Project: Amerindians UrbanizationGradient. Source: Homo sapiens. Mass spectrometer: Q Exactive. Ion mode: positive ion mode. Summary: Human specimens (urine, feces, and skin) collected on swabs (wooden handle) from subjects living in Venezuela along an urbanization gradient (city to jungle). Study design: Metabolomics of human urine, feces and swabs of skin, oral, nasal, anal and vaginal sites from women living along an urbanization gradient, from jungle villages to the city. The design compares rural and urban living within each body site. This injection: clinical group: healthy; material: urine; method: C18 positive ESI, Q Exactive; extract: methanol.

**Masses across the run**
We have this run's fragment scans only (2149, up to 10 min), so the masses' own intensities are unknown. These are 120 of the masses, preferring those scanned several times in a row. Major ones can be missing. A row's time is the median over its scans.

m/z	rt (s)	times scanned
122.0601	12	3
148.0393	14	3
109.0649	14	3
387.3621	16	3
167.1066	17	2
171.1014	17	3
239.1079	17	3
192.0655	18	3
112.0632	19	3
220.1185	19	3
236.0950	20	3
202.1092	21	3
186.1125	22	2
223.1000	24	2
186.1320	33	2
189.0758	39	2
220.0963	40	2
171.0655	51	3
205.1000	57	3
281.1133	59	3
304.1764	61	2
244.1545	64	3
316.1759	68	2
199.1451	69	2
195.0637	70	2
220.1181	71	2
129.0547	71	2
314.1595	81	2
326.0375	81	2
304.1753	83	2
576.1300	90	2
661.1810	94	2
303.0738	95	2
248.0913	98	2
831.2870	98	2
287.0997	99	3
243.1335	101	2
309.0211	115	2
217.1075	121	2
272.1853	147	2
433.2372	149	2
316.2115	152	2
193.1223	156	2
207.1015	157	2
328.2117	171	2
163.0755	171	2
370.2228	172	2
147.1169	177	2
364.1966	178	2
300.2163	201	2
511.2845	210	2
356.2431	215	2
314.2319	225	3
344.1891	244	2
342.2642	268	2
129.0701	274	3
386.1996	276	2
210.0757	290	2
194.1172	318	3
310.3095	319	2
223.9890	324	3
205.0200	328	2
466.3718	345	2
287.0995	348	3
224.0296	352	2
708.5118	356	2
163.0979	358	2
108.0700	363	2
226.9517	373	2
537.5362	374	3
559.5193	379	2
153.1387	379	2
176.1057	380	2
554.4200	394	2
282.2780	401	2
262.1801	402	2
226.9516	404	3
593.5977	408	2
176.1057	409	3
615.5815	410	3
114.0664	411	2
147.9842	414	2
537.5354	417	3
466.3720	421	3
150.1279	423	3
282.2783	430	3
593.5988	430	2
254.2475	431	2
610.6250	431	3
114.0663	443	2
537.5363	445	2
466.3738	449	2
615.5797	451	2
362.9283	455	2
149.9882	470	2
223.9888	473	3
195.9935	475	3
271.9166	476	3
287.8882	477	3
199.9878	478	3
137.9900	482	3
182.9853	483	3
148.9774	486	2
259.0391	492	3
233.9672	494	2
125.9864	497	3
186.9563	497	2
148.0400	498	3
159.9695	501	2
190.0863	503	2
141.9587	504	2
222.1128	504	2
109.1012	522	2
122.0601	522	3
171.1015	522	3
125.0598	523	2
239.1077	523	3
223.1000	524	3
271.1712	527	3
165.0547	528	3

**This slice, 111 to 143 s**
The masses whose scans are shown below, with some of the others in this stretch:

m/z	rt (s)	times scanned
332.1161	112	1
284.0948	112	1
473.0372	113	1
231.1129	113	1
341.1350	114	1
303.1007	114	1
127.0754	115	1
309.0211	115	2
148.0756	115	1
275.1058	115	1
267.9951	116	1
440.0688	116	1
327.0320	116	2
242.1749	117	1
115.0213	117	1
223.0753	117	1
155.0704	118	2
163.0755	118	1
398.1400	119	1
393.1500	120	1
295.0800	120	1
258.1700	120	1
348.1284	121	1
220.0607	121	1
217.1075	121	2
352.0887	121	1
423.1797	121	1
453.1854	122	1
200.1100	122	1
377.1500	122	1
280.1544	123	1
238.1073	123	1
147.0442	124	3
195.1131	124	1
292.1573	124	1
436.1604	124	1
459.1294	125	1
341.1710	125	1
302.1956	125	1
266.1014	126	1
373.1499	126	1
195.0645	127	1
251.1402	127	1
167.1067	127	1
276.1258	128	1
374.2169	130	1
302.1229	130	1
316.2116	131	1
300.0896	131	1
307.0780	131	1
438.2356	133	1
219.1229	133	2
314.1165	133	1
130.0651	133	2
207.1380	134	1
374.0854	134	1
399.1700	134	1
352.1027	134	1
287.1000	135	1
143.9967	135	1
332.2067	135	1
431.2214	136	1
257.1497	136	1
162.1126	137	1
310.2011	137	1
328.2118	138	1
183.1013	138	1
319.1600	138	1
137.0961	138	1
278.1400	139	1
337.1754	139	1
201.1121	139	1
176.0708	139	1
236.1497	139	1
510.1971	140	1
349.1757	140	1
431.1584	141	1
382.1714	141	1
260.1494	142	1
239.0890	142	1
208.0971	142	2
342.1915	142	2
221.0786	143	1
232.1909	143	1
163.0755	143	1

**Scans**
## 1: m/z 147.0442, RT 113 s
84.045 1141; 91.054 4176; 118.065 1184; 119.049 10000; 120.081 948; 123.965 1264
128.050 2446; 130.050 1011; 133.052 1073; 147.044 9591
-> Composition C9H7O2+; not identified further.
Assigned peaks: m/z 91.054 C7H7+ (loss of C2O2) | m/z 119.049 C8H7O+ (loss of CO) | m/z 147.044 C9H7O2+ precursor

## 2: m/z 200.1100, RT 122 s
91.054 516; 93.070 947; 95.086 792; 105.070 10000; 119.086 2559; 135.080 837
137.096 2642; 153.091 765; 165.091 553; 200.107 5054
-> Candidate ion formulas, none certain: C10H18NOS+, score 0.76. Under C10H18NOS+: assigned product ions: 137.096 C9H13O+, 135.080 C9H11O+, 119.086 C9H11+, 105.070 C8H9+, 95.086 C7H11+, 93.070 C7H9+, 91.054 C7H7+. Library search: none.

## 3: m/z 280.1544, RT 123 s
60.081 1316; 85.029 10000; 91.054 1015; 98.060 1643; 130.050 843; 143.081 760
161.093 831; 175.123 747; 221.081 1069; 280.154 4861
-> Composition C15H22NO4+; not identified further. Class: Fatty Acyls.
Assigned peaks: m/z 60.081 C3H10N+ | m/z 85.029 C4H5O2+ (loss of C11H17NO2) | m/z 91.054 C7H7+ (loss of C8H15NO4) | m/z 98.060 C5H8NO+ (loss of C10H14O3) | m/z 130.050 C5H8NO3+ (loss of C10H14O) | m/z 221.081 C12H13O4+ (loss of C3H9N) | m/z 280.154 C15H22NO4+ precursor

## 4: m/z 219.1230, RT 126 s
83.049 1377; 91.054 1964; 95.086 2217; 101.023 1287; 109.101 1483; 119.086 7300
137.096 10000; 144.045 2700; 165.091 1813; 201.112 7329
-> Tentatively 4-hydroxydecanedioic acid, O=C(O)CCCCCC(O)CCC(=O)O or a related isomer (C10H18O5, [M+H]+). Class: Hydroxy acids and derivatives.
Assigned peaks: m/z 83.049 C5H7O+ (loss of C5H12O4) | m/z 91.054 C7H7+ | m/z 95.086 C7H11+ (loss of C3H8O5) | m/z 101.023 C4H5O3+ (loss of C6H14O2) | m/z 109.101 C8H13+ (loss of C2H6O5) | m/z 119.086 C9H11+ | m/z 137.096 C9H13O+ | m/z 165.091 C10H13O2+ (loss of 3 H2O) | m/z 201.112 C10H17O4+ (loss of H2O)

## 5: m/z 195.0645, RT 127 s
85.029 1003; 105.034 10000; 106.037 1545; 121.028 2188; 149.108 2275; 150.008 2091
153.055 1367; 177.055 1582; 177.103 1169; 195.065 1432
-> Likely formula C10H10O4 ([M+H]+, ion C10H11O4+).
Assigned peaks: m/z 85.029 C4H5O2+ (loss of C6H6O2) | m/z 105.034 C7H5O+ (loss of C3H6O3) | m/z 121.028 C7H5O2+ (loss of C3H6O2) | m/z 153.055 C8H9O3+ (loss of C2H2O) | m/z 177.055 C10H9O3+ (loss of H2O) | m/z 195.065 C10H11O4+ precursor

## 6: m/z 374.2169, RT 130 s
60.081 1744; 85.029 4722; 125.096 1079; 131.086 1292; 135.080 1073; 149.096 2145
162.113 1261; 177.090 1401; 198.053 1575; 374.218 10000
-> Likely formula C18H31NO7 ([M+H]+, ion C18H32NO7+).
Assigned peaks: m/z 60.081 C3H10N+ | m/z 85.029 C4H5O2+ | m/z 125.096 C8H13O+ | m/z 131.086 C10H11+ | m/z 135.080 C9H11O+ | m/z 149.096 C10H13O+ | m/z 162.113 C7H16NO3+ | m/z 177.090 C11H13O2+ | m/z 198.053 C9H10O5+• | m/z 374.218 C18H32NO7+ precursor

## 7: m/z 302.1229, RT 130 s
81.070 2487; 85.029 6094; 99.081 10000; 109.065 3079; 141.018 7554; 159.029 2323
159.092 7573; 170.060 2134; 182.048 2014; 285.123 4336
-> Ion formula probably C13H20NO7+.
Assigned peaks: m/z 81.070 C6H9+ | m/z 85.029 C4H5O2+ | m/z 99.081 C6H11O+ | m/z 109.065 C7H9O+ (loss of C6H11NO6) | m/z 141.018 C6H5O4+ (loss of C7H15NO3) | m/z 159.029 C6H7O5+ (loss of C7H13NO2) | m/z 170.060 C11H8NO+

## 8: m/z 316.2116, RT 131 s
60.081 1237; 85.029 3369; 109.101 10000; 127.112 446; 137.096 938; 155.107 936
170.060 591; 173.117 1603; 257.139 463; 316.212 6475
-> A weak lead: CAR 9:1;O, C16H29NO5, [M+H]+.
Assigned peaks: m/z 60.081 C3H10N+ | m/z 85.029 C4H5O2+ | m/z 109.101 C8H13+ | m/z 127.112 C8H15O+ (loss of C8H15NO4) | m/z 137.096 C9H13O+ (loss of C7H17NO4) | m/z 155.107 C9H15O2+ (loss of C7H15NO3) | m/z 173.117 C9H17O3+ (loss of C7H13NO2) | m/z 257.139 C13H21O5+ (loss of C3H9N) | m/z 316.212 C16H30NO5+ precursor

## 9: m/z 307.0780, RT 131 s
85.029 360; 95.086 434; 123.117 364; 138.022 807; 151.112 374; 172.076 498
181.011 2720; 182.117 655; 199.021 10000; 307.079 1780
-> Likely formula C13H16O7 ([M+Na]+, ion C13H16NaO7+). This ion alone may not settle the call.
Assigned peaks: m/z 95.086 C7H11+ | m/z 181.011 C6H6NaO5+ (loss of C7H10O2) | m/z 199.021 C6H8NaO6+ (loss of C7H8O) | m/z 307.079 C13H16NaO7+ precursor

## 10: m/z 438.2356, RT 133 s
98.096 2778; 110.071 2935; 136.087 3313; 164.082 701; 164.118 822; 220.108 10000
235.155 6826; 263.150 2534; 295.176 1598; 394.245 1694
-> Neutral losses: CO2 to 394.245, C8H13NO5 to 235.155. By mass alone: 98.096 C6H12N+. No confident formula. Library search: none.

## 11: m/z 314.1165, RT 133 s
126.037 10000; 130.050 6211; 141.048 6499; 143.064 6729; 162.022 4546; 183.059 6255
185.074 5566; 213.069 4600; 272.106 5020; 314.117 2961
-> Likely formula C13H19N3O4S ([M+H]+, ion C13H20N3O4S+).
Assigned peaks: m/z 126.037 C6H8NS+ (loss of C7H12N2O4) | m/z 130.050 C5H8NO3+ (loss of C8H12N2OS) | m/z 141.048 C6H9N2S+ (loss of C7H11NO4) | m/z 143.064 C6H11N2S+ (loss of C7H9NO4) | m/z 162.022 C5H8NO3S+ (loss of C8H12N2O) | m/z 183.059 C8H11N2OS+ (loss of C5H9NO3) | m/z 185.074 C8H13N2OS+ (loss of C5H7NO3) | m/z 213.069 C9H13N2O2S+ (loss of C4H7NO2) | m/z 272.106 C11H18N3O3S+ (loss of C2H2O) | m/z 314.117 C13H20N3O4S+ precursor

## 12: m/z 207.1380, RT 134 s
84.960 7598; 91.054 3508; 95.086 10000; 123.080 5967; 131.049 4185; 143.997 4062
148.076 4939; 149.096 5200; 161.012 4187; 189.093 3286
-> By mass alone: 95.086 C7H11+, 91.054 C7H7+. Commonly read as 91.054 (benzyl or tropylium), though other structures fit. No confident formula. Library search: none.

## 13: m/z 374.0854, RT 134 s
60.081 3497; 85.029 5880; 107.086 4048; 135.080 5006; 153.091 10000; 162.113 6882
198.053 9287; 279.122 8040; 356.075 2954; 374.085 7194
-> Neutral losses: H2O to 356.075, C6H8O6 to 198.053. By mass alone: 107.086 C8H11+, 85.029 C4H5O2+, 60.081 C3H10N+. Commonly read as 85.029 (the acylcarnitine marker), though other structures fit. No confident formula. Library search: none.

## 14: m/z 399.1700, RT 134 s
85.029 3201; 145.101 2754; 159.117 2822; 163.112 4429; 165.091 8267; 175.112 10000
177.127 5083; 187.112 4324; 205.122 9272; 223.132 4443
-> By mass alone: 159.117 C12H15+, 145.101 C11H13+, 85.029 C4H5O2+. Candidate ion formulas, none certain: C17H27N4O5S+, score 0.10. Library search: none.

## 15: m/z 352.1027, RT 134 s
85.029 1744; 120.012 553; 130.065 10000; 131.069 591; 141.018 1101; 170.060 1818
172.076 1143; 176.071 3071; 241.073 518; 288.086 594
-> Composition C16H18NO8+; not identified further.
Assigned peaks: m/z 85.029 C4H5O2+ | m/z 130.065 C9H8N+ | m/z 141.018 C6H5O4+ | m/z 170.060 C11H8NO+ (loss of C5H10O7) | m/z 172.076 C11H10NO+ (loss of C5H8O7) | m/z 176.071 C10H10NO2+ (loss of C6H8O6) | m/z 288.086 C15H14NO5+ (loss of CH2O2 + H2O)

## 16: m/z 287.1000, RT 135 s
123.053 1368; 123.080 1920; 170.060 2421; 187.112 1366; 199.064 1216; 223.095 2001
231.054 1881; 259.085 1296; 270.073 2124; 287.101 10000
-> Likely formula C13H16N2O4 ([M+Na]+, ion C13H16N2NaO4+).
Assigned peaks: m/z 123.053 C4H8N2NaO+ (loss of C9H8O3) | m/z 123.080 C8H11O+ (loss of C5H5N2NaO3) | m/z 170.060 C11H8NO+ | m/z 199.064 C12H9NO2+• | m/z 270.073 C13H13NNaO4+ (loss of NH3) | m/z 287.101 C13H16N2NaO4+ precursor
Ranked candidates for C13H16N2O4 [M+Na]+: Phenylacetylglutamine, NC(=O)CCC(NC(=O)Cc1ccccc1)C(=O)O, p=35% | not listed, p=65%

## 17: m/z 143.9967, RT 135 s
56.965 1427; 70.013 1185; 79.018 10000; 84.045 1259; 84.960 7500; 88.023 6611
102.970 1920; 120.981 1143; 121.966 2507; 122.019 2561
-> Likely inorganic or metal-containing ion. This scan alone may not settle the call.

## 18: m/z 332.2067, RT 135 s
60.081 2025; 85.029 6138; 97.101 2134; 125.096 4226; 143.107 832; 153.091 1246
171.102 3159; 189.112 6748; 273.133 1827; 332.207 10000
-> Lipid: CAR 9:1;O2 (C16H29NO6, [M+H]+).
Assigned peaks: m/z 60.081 C3H10N+ | m/z 85.029 C4H5O2+ | m/z 97.101 C7H13+ | m/z 125.096 C8H13O+ | m/z 143.107 C8H15O2+ (loss of C8H15NO4) | m/z 153.091 C9H13O2+ (loss of C7H17NO4) | m/z 171.102 C9H15O3+ (loss of C7H15NO3) | m/z 189.112 C9H17O4+ (loss of C7H13NO2) | m/z 273.133 C13H21O6+ (loss of C3H9N) | m/z 332.207 C16H30NO6+ precursor

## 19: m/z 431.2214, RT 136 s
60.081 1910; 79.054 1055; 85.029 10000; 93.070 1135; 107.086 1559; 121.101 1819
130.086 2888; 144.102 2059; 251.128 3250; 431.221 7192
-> Ion formula probably C20H35N2O6S+.
Assigned peaks: m/z 60.081 C3H10N+ | m/z 79.054 C6H7+ | m/z 85.029 C4H5O2+ | m/z 93.070 C7H9+ | m/z 107.086 C8H11+ | m/z 121.101 C9H13+ | m/z 130.086 C6H12NO2+ | m/z 144.102 C7H14NO2+ | m/z 251.128 C14H19O4+ (loss of C6H16N2O2S) | m/z 431.221 C20H35N2O6S+ precursor

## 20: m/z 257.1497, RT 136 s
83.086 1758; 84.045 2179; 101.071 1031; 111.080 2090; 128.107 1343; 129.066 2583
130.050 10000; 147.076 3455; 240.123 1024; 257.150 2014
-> Likely formula C12H20N2O4 ([M+H]+, ion C12H21N2O4+). Class: Carboxylic acids and derivatives.
Assigned peaks: m/z 83.086 C6H11+ (loss of C6H10N2O4) | m/z 84.045 C4H6NO+ (loss of C8H15NO3) | m/z 101.071 C4H9N2O+ (loss of C8H12O3) | m/z 111.080 C7H11O+ (loss of C5H10N2O3) | m/z 128.107 C7H14NO+ (loss of C5H7NO3) | m/z 129.066 C5H9N2O2+ (loss of C7H12O2) | m/z 130.050 C5H8NO3+ (loss of C7H13NO) | m/z 147.076 C5H11N2O3+ (loss of C7H10O) | m/z 240.123 C12H18NO4+ (loss of NH3) | m/z 257.150 C12H21N2O4+ precursor
Ranked candidates for C12H20N2O4 [M+H]+: N(2)-[(2E)-3-methylhex-2-enoyl]-glutamine, CCCC(C)=CC(=O)NC(CCC(N)=O)C(=O)O, p=17% | 5-amino-2-(hept-2-enoylamino)-5-oxopentanoic acid, CCCCC=CC(=O)NC(CCC(N)=O)C(=O)O (in silico), p=6% | not listed, p=77%

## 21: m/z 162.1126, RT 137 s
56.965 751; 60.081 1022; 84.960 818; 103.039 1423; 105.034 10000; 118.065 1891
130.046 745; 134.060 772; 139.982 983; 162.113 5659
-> Composition C7H16NO3+; not identified further. Much of the strong signal is not assigned to this ion.

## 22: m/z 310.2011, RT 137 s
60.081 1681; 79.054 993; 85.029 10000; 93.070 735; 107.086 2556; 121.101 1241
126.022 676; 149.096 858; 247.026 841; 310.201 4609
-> acylcarnitine; CAR 10:3; C17H27NO4; [M+H]+. Double-bond position and branching are not determined.
Assigned peaks: m/z 60.081 C3H10N+ | m/z 79.054 C6H7+ | m/z 85.029 C4H5O2+ | m/z 93.070 C7H9+ | m/z 107.086 C8H11+ | m/z 121.101 C9H13+ (loss of C8H15NO4) | m/z 149.096 C10H13O+ (loss of C7H15NO3) | m/z 310.201 C17H28NO4+ precursor

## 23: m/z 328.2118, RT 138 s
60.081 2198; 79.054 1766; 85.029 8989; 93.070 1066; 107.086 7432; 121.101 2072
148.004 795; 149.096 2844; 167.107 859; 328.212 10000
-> Level 3: CAR 10:2;O | C17H29NO5 | [M+H]+.
Assigned peaks: m/z 60.081 C3H10N+ | m/z 79.054 C6H7+ | m/z 85.029 C4H5O2+ | m/z 93.070 C7H9+ | m/z 107.086 C8H11+ | m/z 121.101 C9H13+ | m/z 149.096 C10H13O+ (loss of C7H17NO4) | m/z 167.107 C10H15O2+ (loss of C7H15NO3) | m/z 328.212 C17H30NO5+ precursor

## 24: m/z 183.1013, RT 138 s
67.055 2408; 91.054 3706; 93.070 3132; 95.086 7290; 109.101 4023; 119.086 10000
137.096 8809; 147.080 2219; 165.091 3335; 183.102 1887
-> Composition C10H15O3+; not identified further. Possibly formed in the source.
Assigned peaks: m/z 67.055 C5H7+ (loss of C5H8O3) | m/z 91.054 C7H7+ (loss of C3H8O3) | m/z 93.070 C7H9+ (loss of C3H6O3) | m/z 95.086 C7H11+ (loss of C3H4O3) | m/z 109.101 C8H13+ (loss of C2H2O3) | m/z 119.086 C9H11+ (loss of CH2O2 + H2O) | m/z 137.096 C9H13O+ (loss of CH2O2) | m/z 147.080 C10H11O+ (loss of 2 H2O) | m/z 165.091 C10H13O2+ (loss of H2O) | m/z 183.102 C10H15O3+ precursor

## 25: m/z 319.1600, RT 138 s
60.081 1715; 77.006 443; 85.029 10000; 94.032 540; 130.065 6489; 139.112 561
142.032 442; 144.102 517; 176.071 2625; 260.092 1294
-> By mass alone: 130.065 C9H8N+, 85.029 C4H5O2+, 60.081 C3H10N+. Commonly read as 130.065 (indole methylene), 85.029 (the acylcarnitine marker), though other structures fit. No confident formula. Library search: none.

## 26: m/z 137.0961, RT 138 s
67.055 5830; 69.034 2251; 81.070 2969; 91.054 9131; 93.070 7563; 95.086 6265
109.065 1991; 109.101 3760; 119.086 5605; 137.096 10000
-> Composition C9H13O+; not identified further.
Assigned peaks: m/z 67.055 C5H7+ (loss of C4H6O) | m/z 69.034 C4H5O+ (loss of C5H8) | m/z 81.070 C6H9+ (loss of C3H4O) | m/z 91.054 C7H7+ (loss of C2H6O) | m/z 93.070 C7H9+ (loss of C2H4O) | m/z 95.086 C7H11+ (loss of C2H2O) | m/z 109.065 C7H9O+ (loss of C2H4) | m/z 109.101 C8H13+ (loss of CO) | m/z 119.086 C9H11+ (loss of H2O) | m/z 137.096 C9H13O+ precursor

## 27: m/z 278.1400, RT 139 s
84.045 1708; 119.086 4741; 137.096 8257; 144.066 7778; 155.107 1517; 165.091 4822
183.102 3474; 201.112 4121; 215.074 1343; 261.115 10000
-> Ion formula probably C12H24NO4S+.
Assigned peaks: m/z 84.045 C4H6NO+ (loss of C8H18O3S) | m/z 119.086 C9H11+ | m/z 137.096 C9H13O+ | m/z 144.066 C6H10NO3+ (loss of C6H14OS) | m/z 155.107 C9H15O2+ (loss of C3H9NO2S) | m/z 165.091 C10H13O2+ | m/z 183.102 C10H15O3+ | m/z 201.112 C10H17O4+ (loss of C2H7NS) | m/z 215.074 C10H15O3S+ | m/z 261.115 C12H21O4S+ (loss of NH3)

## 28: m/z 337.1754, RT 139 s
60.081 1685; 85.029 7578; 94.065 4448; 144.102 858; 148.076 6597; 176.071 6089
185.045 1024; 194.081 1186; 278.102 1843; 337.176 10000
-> Likely formula C17H24N2O5 ([M+H]+, ion C17H25N2O5+).
Assigned peaks: m/z 60.081 C3H10N+ | m/z 85.029 C4H5O2+ | m/z 94.065 C6H8N+ | m/z 144.102 C7H14NO2+ (loss of C10H11NO3) | m/z 148.076 C9H10NO+ (loss of C8H15NO4) | m/z 176.071 C10H10NO2+ (loss of C7H15NO3) | m/z 185.045 C8H9O5+ (loss of C9H16N2) | m/z 194.081 C10H12NO3+ (loss of C7H13NO2) | m/z 278.102 C14H16NO5+ (loss of C3H9N) | m/z 337.176 C17H25N2O5+ precursor
Ranked candidates for C17H24N2O5 [M+H]+: C[N+](C)(C)CC(CC(=O)[O-])OC(=O)CCC(=O)Nc1ccccc1 (in silico), p=22% | not listed, p=78%

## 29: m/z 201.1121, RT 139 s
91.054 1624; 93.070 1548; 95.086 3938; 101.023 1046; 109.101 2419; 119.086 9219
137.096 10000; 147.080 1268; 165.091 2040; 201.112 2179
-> Composition C10H17O4+; not identified further. Possibly formed in the source.
Assigned peaks: m/z 91.054 C7H7+ | m/z 93.070 C7H9+ (loss of C3H8O4) | m/z 95.086 C7H11+ (loss of C3H6O4) | m/z 101.023 C4H5O3+ (loss of C6H12O) | m/z 109.101 C8H13+ (loss of C2H4O4) | m/z 119.086 C9H11+ | m/z 137.096 C9H13O+ (loss of CH2O2 + H2O) | m/z 147.080 C10H11O+ (loss of 3 H2O) | m/z 165.091 C10H13O2+ (loss of 2 H2O) | m/z 201.112 C10H17O4+ precursor

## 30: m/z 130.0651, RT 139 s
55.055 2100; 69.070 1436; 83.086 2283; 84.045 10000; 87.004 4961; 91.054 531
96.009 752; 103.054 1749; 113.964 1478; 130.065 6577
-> Composition C9H8N+; not identified further. This ion alone may not settle the call. Much of the strong signal is not assigned to this ion.

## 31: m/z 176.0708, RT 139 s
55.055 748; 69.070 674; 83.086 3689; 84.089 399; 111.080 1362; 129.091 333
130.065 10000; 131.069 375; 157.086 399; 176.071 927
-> Likely formula C10H9NO2 ([M+H]+, ion C10H10NO2+).
Assigned peaks: m/z 55.055 C4H7+ (loss of C6H3NO2) | m/z 130.065 C9H8N+ (loss of CH2O2) | m/z 176.071 C10H10NO2+ precursor

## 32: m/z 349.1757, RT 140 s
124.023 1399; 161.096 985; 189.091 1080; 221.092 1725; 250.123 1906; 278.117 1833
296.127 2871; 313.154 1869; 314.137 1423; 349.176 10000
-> Likely formula C18H24N2O5 ([M+H]+, ion C18H25N2O5+). This scan alone may not settle the call.
Assigned peaks: m/z 161.096 C11H13O+ (loss of C7H12N2O4) | m/z 189.091 C12H13O2+ (loss of C6H12N2O3) | m/z 221.092 C11H13N2O3+ (loss of C7H12O2) | m/z 250.123 C17H16NO+ | m/z 278.117 C18H16NO2+ | m/z 296.127 C18H18NO3+ (loss of 2 H2O + NH3) | m/z 313.154 C18H21N2O3+ (loss of 2 H2O) | m/z 314.137 C18H20NO4+ (loss of H2O + NH3) | m/z 349.176 C18H25N2O5+ precursor

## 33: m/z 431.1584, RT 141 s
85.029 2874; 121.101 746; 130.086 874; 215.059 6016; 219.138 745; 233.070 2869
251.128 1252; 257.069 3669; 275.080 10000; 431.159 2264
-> By mass alone: 121.101 C9H13+, 85.029 C4H5O2+. No confident formula. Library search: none.

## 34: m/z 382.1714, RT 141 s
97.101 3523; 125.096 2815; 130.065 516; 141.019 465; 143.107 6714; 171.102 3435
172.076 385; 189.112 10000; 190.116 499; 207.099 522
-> Likely formula C15H24O10 ([M+NH4]+, ion C15H28NO10+).
Assigned peaks: m/z 97.101 C7H13+ | m/z 125.096 C8H13O+ | m/z 141.019 C6H5O4+ | m/z 143.107 C8H15O2+ | m/z 171.102 C9H15O3+ | m/z 189.112 C9H17O4+ (loss of C6H11NO6)

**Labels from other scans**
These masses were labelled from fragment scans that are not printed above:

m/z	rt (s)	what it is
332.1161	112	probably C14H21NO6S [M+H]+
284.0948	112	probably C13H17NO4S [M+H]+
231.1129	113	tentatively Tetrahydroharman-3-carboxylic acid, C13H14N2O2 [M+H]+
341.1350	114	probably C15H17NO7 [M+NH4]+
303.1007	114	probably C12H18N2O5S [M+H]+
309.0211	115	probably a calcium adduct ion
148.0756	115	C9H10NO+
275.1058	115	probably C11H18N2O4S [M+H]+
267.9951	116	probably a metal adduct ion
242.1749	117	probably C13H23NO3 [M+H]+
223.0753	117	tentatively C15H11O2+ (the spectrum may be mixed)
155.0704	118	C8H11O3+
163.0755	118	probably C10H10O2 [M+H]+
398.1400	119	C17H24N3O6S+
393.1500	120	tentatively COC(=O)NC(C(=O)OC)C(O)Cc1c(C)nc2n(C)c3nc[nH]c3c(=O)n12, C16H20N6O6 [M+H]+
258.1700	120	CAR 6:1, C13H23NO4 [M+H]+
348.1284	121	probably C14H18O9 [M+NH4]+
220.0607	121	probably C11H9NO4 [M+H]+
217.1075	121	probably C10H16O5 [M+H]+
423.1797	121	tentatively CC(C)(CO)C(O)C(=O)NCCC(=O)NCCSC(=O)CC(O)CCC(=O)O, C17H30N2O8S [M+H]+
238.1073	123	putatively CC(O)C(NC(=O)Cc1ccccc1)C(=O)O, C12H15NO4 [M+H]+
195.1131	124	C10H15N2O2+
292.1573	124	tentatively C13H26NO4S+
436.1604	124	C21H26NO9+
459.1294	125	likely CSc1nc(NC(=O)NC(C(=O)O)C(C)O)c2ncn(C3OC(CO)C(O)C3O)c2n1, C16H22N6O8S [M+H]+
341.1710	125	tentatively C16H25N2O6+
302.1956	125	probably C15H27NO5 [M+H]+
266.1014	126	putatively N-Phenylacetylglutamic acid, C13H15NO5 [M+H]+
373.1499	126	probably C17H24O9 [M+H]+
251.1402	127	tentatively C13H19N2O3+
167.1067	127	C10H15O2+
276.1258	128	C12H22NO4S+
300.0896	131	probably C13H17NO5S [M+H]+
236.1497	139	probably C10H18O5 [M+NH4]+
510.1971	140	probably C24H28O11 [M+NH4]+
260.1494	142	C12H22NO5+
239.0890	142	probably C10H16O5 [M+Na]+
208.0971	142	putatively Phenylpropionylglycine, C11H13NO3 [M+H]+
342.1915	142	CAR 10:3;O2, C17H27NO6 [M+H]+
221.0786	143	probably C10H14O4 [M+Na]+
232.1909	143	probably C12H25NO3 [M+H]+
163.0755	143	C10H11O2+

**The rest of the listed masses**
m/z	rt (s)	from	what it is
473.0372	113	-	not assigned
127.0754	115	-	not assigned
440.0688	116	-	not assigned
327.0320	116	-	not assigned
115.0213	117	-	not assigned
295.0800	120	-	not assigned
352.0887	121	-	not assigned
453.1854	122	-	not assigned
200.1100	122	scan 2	not assigned
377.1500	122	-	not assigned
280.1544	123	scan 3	C15H22NO4+
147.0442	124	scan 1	C9H7O2+
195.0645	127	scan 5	probably C10H10O4 [M+H]+
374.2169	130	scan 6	probably C18H31NO7 [M+H]+
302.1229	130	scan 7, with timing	probably [M+NH4]+ of the molecule that gives 307.0780 (C13H16O7)
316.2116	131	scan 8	tentatively CAR 9:1;O, C16H29NO5 [M+H]+
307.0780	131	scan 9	probably C13H16O7 [M+Na]+
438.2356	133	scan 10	not assigned
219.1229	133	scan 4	tentatively 4-hydroxydecanedioic acid or an isomer, C10H18O5 [M+H]+
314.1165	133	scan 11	probably C13H19N3O4S [M+H]+
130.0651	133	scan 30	probably C9H8N+ (the spectrum may be mixed)
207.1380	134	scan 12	not assigned
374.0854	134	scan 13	not assigned
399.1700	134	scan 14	not assigned
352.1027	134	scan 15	C16H18NO8+
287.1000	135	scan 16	probably C13H16N2O4 [M+Na]+
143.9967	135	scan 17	probably an inorganic or metal-containing ion
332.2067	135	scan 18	CAR 9:1;O2, C16H29NO6 [M+H]+
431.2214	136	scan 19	tentatively C20H35N2O6S+
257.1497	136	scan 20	probably C12H20N2O4 [M+H]+
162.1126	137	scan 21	probably C7H16NO3+ (the spectrum may be mixed)
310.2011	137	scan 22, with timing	CAR 10:3, C17H27NO4 [M+H]+, though it may just be [M+H-H2O]+ of the molecule that gives 328.2118 (CAR 10:2;O)
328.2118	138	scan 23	CAR 10:2;O, C17H29NO5 [M+H]+
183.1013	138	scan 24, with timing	probably [M+H-2H2O]+ of the molecule that gives 236.1497 (C10H18O5)
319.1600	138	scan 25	not assigned
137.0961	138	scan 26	C9H13O+
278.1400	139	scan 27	tentatively C12H24NO4S+
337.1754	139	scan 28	probably C17H24N2O5 [M+H]+
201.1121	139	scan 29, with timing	probably [M+H-H2O]+ of the molecule that gives 236.1497 (C10H18O5)
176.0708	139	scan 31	probably C10H9NO2 [M+H]+
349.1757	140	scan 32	probably C18H24N2O5 [M+H]+
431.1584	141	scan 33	not assigned
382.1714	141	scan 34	probably C15H24O10 [M+NH4]+

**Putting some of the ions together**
- At 131 s, 2 masses probably come from one molecule, C13H16O7: 307.0780 [M+Na]+ and 302.1229 [M+NH4]+.
- At 139 s, 3 masses probably come from one molecule, C10H18O5: 236.1497 [M+NH4]+, 201.1121 [M+H-H2O]+ and 183.1013 [M+H-2H2O]+.